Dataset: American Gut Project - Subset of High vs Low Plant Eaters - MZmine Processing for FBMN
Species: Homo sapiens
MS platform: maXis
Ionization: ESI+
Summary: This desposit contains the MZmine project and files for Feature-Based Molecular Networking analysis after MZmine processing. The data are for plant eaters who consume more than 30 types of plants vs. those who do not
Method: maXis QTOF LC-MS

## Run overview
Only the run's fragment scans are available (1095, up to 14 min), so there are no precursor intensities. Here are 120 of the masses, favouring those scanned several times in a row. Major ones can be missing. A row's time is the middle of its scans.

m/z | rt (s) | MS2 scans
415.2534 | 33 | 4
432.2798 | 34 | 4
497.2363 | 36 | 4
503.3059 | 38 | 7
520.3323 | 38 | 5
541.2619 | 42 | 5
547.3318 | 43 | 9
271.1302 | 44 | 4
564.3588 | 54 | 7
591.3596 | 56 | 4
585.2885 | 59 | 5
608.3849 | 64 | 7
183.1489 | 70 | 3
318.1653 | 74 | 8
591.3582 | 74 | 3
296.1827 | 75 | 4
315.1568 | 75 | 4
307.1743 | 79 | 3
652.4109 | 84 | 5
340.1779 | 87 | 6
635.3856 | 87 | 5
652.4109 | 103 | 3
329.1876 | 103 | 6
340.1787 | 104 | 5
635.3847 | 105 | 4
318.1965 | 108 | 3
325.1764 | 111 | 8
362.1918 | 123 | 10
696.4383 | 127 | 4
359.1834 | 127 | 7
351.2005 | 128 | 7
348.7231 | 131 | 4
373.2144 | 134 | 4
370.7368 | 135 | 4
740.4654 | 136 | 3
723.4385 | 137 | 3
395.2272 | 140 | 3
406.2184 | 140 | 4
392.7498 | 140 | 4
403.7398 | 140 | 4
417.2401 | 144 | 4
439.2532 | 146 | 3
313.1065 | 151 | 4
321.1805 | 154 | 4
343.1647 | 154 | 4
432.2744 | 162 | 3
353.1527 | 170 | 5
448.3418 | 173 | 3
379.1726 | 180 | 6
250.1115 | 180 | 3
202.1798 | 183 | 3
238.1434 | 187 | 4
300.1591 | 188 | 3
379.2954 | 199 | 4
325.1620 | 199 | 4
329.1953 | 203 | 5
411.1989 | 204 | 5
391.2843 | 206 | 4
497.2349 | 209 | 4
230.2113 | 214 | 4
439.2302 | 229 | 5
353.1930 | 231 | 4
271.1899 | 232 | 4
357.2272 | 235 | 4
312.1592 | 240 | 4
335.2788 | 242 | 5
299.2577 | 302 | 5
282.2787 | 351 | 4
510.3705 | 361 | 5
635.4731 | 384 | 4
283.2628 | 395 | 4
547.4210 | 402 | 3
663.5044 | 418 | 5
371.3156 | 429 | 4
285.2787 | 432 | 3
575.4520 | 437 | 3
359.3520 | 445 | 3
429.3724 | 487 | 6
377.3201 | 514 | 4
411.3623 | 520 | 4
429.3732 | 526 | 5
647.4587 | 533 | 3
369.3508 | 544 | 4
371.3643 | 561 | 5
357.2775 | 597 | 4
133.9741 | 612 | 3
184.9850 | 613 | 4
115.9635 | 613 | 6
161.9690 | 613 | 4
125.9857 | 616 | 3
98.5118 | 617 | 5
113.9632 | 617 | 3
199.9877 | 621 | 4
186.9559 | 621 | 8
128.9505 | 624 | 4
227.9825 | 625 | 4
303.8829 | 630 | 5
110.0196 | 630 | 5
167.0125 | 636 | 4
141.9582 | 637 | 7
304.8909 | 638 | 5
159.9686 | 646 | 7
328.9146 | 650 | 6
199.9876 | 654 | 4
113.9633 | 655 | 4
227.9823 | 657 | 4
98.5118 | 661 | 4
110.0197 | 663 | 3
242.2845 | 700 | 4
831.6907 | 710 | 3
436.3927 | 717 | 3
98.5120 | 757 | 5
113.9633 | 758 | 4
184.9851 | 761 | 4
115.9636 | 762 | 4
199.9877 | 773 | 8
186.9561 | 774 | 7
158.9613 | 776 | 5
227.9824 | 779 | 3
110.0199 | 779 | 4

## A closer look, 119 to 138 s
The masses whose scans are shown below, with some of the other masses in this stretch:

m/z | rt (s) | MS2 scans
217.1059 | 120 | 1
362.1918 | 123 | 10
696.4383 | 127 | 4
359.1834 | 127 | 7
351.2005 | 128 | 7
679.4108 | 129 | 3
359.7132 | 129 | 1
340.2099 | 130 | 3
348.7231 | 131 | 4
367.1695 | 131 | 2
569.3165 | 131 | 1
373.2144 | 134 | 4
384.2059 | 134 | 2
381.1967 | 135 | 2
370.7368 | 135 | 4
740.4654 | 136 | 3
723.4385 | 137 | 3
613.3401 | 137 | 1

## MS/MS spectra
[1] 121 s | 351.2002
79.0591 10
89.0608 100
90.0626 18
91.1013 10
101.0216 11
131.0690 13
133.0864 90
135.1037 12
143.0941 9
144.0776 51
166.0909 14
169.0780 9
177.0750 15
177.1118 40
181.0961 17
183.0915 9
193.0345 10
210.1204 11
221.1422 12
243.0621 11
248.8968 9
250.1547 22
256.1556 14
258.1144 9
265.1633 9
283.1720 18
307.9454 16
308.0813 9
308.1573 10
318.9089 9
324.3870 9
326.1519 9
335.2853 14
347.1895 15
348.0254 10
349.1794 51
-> Tentative composition C16H31O8+. This scan alone may not settle the call.

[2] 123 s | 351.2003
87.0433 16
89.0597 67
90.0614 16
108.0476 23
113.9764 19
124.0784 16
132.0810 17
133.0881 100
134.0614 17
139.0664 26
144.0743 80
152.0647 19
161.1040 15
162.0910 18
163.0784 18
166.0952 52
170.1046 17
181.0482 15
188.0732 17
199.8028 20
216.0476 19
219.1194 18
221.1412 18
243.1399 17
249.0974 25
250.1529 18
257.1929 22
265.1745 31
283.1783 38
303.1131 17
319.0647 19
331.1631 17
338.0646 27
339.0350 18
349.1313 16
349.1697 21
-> Tentative composition C16H31O8+. This scan alone may not settle the call. Much of the strong signal is not assigned to this ion.

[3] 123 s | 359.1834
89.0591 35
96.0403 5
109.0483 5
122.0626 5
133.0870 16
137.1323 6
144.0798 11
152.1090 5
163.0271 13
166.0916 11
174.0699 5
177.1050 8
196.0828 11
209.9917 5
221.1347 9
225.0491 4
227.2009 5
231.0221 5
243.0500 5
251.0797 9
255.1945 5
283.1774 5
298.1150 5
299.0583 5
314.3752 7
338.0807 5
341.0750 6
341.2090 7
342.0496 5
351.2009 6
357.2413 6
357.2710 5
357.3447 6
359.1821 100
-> Small ions: 144.0798 C10H10N+, 137.1323 C10H17+, 89.0591 C4H9O2+. Possible markers: 89.0591 (polyethylene glycol unit).

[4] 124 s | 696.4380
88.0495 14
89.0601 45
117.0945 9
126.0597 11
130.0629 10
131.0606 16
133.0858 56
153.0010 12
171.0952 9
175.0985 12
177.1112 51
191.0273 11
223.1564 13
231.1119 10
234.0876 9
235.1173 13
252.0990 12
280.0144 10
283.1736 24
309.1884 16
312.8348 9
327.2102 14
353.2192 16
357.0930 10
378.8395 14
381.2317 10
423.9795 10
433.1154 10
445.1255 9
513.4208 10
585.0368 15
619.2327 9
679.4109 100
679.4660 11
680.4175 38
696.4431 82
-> Losses from the precursor: NH3 to 679.4109. Small ions: 133.0858 C6H13O3+. Possible markers: 133.0858 (polyethylene glycol unit).

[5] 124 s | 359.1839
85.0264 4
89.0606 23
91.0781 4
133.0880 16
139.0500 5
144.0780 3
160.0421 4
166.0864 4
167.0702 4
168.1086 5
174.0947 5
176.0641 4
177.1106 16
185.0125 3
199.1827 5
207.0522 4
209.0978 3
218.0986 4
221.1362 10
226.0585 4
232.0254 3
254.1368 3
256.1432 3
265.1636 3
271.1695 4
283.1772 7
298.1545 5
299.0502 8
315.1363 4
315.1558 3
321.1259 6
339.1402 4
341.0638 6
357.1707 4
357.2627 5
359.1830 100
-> Tentative composition C21H27O5+. This scan alone may not settle the call.

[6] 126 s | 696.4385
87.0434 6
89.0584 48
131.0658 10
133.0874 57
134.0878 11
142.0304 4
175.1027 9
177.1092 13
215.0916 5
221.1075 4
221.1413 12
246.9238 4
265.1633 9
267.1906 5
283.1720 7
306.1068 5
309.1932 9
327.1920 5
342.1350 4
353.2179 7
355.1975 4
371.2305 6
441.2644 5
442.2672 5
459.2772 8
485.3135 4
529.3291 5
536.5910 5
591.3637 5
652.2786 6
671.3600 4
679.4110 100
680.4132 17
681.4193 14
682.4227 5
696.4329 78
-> Tentative composition C30H66NO16+. This scan alone may not settle the call.
Peak assignments: 87.0434 = C4H7O2+ | 89.0584 = C4H9O2+ | 215.0916 = C10H15O5+ | 221.1413 = C13H19NO2+• | 265.1633 = C12H25O6+ | 459.2772 = C20H43O11+ | 679.4110 = C30H63O16+ | 696.4329 = precursor

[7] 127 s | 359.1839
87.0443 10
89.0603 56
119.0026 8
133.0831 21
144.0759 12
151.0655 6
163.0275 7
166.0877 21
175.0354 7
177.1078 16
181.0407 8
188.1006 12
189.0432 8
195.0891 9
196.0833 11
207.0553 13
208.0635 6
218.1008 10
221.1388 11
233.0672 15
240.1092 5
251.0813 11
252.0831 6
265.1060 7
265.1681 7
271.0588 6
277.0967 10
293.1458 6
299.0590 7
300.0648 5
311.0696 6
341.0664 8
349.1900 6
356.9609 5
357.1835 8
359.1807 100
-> Small ions: 144.0759 C5H10N3O2+, 87.0443 C4H7O2+.

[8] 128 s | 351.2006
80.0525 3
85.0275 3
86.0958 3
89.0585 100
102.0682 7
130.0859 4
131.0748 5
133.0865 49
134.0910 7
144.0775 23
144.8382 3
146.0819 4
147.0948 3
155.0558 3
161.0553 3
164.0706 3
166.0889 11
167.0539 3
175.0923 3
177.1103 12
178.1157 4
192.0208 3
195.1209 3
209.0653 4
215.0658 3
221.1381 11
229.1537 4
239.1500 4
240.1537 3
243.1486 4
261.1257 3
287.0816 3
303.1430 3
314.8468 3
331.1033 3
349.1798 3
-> Likely formula C16H30O8 ([M+H]+, ion C16H31O8+).
Peak assignments: 89.0585 = C4H9O2+ | 209.0653 = C7H13O7+ | 221.1381 = C10H21O5+

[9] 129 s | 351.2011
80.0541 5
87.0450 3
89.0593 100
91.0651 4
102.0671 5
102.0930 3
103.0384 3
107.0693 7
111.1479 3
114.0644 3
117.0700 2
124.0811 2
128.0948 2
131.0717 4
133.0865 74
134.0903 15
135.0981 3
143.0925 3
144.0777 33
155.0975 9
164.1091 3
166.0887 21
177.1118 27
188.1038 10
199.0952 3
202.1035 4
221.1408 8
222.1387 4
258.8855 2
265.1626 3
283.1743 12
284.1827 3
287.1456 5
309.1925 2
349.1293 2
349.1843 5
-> Tentative composition C16H31O8+. This scan alone may not settle the call.
Peak assignments: 89.0593 = C4H9O2+ | 107.0693 = C4H11O3+ | 177.1118 = C8H17O4+ | 283.1743 = C12H27O7+

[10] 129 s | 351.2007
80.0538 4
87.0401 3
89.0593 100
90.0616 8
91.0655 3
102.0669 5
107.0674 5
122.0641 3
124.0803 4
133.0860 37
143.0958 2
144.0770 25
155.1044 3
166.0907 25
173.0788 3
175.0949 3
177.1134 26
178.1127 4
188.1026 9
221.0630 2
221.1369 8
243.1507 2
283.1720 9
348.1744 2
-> Tentative composition C16H31O8+. This scan alone may not settle the call.
Peak assignments: 89.0593 = C4H9O2+ | 133.0860 = C6H13O3+ | 221.1369 = C10H21O5+

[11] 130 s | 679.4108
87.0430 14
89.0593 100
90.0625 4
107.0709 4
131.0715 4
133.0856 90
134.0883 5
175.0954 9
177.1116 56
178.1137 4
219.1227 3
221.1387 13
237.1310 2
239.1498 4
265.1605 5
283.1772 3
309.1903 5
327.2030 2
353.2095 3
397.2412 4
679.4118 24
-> [M+H]+ of C30H62O16; best candidate, uncertain: HO-PEG15-OH, OCCOCCOCCOCCOCCOCCOCCOCCOCCOCCOCCOCCOCCOCCOCCO. Class: Organooxygen compounds.
Peak assignments: 87.0430 = C4H7O2+ | 89.0593 = C4H9O2+ | 133.0856 = C6H13O3+ | 175.0954 = C8H15O4+ | 177.1116 = C8H17O4+ | 309.1903 = C14H29O7+ | 679.4118 = precursor
Possible structures for C30H62O16 [M+H]+ (probability): HO-PEG15-OH, OCCOCCOCCOCCOCCOCCOCCOCCOCCOCCOCCOCCOCCOCCOCCO: 0.69 | none of these: 0.31

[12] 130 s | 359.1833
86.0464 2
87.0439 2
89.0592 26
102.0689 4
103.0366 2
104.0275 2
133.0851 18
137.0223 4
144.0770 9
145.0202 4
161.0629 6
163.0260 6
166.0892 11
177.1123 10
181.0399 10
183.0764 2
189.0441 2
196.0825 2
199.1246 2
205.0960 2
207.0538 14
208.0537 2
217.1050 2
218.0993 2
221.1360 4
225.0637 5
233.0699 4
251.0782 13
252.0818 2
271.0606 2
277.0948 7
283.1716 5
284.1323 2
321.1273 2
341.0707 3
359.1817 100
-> Small ions: 133.0851 C6H13O3+, 89.0592 C4H9O2+, 87.0439 C4H7O2+. Possible markers: 133.0851 (polyethylene glycol unit), 89.0592 (polyethylene glycol unit).

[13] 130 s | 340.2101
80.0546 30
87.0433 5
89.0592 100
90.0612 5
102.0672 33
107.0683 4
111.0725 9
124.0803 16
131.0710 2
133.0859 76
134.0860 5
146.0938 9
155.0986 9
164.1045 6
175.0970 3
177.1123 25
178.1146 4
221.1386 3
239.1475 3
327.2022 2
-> Small ions: 133.0859 C6H13O3+, 89.0592 C4H9O2+. Possible markers: 133.0859 (polyethylene glycol unit), 89.0592 (polyethylene glycol unit).

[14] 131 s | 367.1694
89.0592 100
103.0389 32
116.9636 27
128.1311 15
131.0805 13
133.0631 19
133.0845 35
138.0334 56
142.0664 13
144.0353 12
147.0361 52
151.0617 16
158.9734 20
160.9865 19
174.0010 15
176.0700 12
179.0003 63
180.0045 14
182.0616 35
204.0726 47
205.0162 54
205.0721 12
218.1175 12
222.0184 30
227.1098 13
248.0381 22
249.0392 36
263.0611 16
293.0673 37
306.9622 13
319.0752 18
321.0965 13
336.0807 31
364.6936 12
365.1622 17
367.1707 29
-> Small ions: 131.0805 C5H11N2O2+, 103.0389 C4H7O3+, 89.0592 C4H9O2+. Possible markers: 89.0592 (polyethylene glycol unit).

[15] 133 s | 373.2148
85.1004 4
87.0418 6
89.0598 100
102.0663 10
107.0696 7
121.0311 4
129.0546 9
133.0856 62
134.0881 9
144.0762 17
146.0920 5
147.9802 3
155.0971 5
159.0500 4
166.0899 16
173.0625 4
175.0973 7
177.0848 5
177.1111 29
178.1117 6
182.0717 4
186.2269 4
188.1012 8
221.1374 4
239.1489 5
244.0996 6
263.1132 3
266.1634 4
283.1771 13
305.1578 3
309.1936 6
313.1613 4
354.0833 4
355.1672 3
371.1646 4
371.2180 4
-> Reads as magnesium adduct ion (MgC11H33N4O8+).

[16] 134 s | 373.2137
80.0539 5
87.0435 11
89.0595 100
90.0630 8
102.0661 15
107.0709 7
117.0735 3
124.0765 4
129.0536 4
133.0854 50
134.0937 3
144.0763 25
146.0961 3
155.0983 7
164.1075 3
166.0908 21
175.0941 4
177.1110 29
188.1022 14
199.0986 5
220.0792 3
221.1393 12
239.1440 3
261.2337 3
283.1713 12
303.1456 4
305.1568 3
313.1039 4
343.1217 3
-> Reads as magnesium adduct ion (MgC11H33N4O8+).

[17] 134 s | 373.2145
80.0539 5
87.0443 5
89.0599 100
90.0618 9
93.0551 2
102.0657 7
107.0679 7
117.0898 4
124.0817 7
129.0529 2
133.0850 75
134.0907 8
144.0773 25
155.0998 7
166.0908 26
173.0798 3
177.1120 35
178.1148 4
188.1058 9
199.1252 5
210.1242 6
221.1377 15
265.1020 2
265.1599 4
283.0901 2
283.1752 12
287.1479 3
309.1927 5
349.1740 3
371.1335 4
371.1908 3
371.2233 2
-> Reads as magnesium adduct ion (MgC11H33N4O8+).

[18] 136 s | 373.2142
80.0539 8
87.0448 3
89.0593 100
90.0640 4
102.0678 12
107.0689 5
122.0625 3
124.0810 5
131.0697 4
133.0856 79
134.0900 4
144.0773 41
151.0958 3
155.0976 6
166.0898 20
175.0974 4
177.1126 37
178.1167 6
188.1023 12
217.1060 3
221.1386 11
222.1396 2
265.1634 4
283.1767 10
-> Reads as magnesium adduct ion (MgC11H33N4O8+).

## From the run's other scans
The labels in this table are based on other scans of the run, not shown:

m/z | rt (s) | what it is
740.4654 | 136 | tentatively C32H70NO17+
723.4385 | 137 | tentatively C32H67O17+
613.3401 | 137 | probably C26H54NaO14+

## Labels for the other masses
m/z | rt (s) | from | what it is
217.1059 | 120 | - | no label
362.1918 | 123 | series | probably an ethoxylated polymer, in a series with steps of C2H4O
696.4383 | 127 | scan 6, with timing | probably [M+NH4]+ of the molecule that gives 679.4108 (tentatively HO-PEG15-OH), usually a lab contaminant
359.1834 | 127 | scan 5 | tentatively C21H27O5+
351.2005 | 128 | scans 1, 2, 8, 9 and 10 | probably C16H30O8 [M+H]+, in a PEG-type series, so probably a contaminant
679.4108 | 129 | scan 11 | tentatively HO-PEG15-OH, C30H62O16 [M+H]+, usually a lab contaminant
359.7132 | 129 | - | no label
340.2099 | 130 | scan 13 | no label
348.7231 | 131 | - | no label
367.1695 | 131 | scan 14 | no label
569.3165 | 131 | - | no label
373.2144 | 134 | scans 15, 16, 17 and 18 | probably a magnesium adduct ion, in a PEG-type series, so probably a contaminant
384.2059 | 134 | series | probably an ethoxylated polymer, in a series with steps of C2H4O
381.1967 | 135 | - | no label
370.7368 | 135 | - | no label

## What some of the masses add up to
- At 129 s, 2 masses probably come from one molecule, tentatively HO-PEG15-OH (C30H62O16), usually a lab contaminant: 679.4108 [M+H]+ and 696.4383 [M+NH4]+.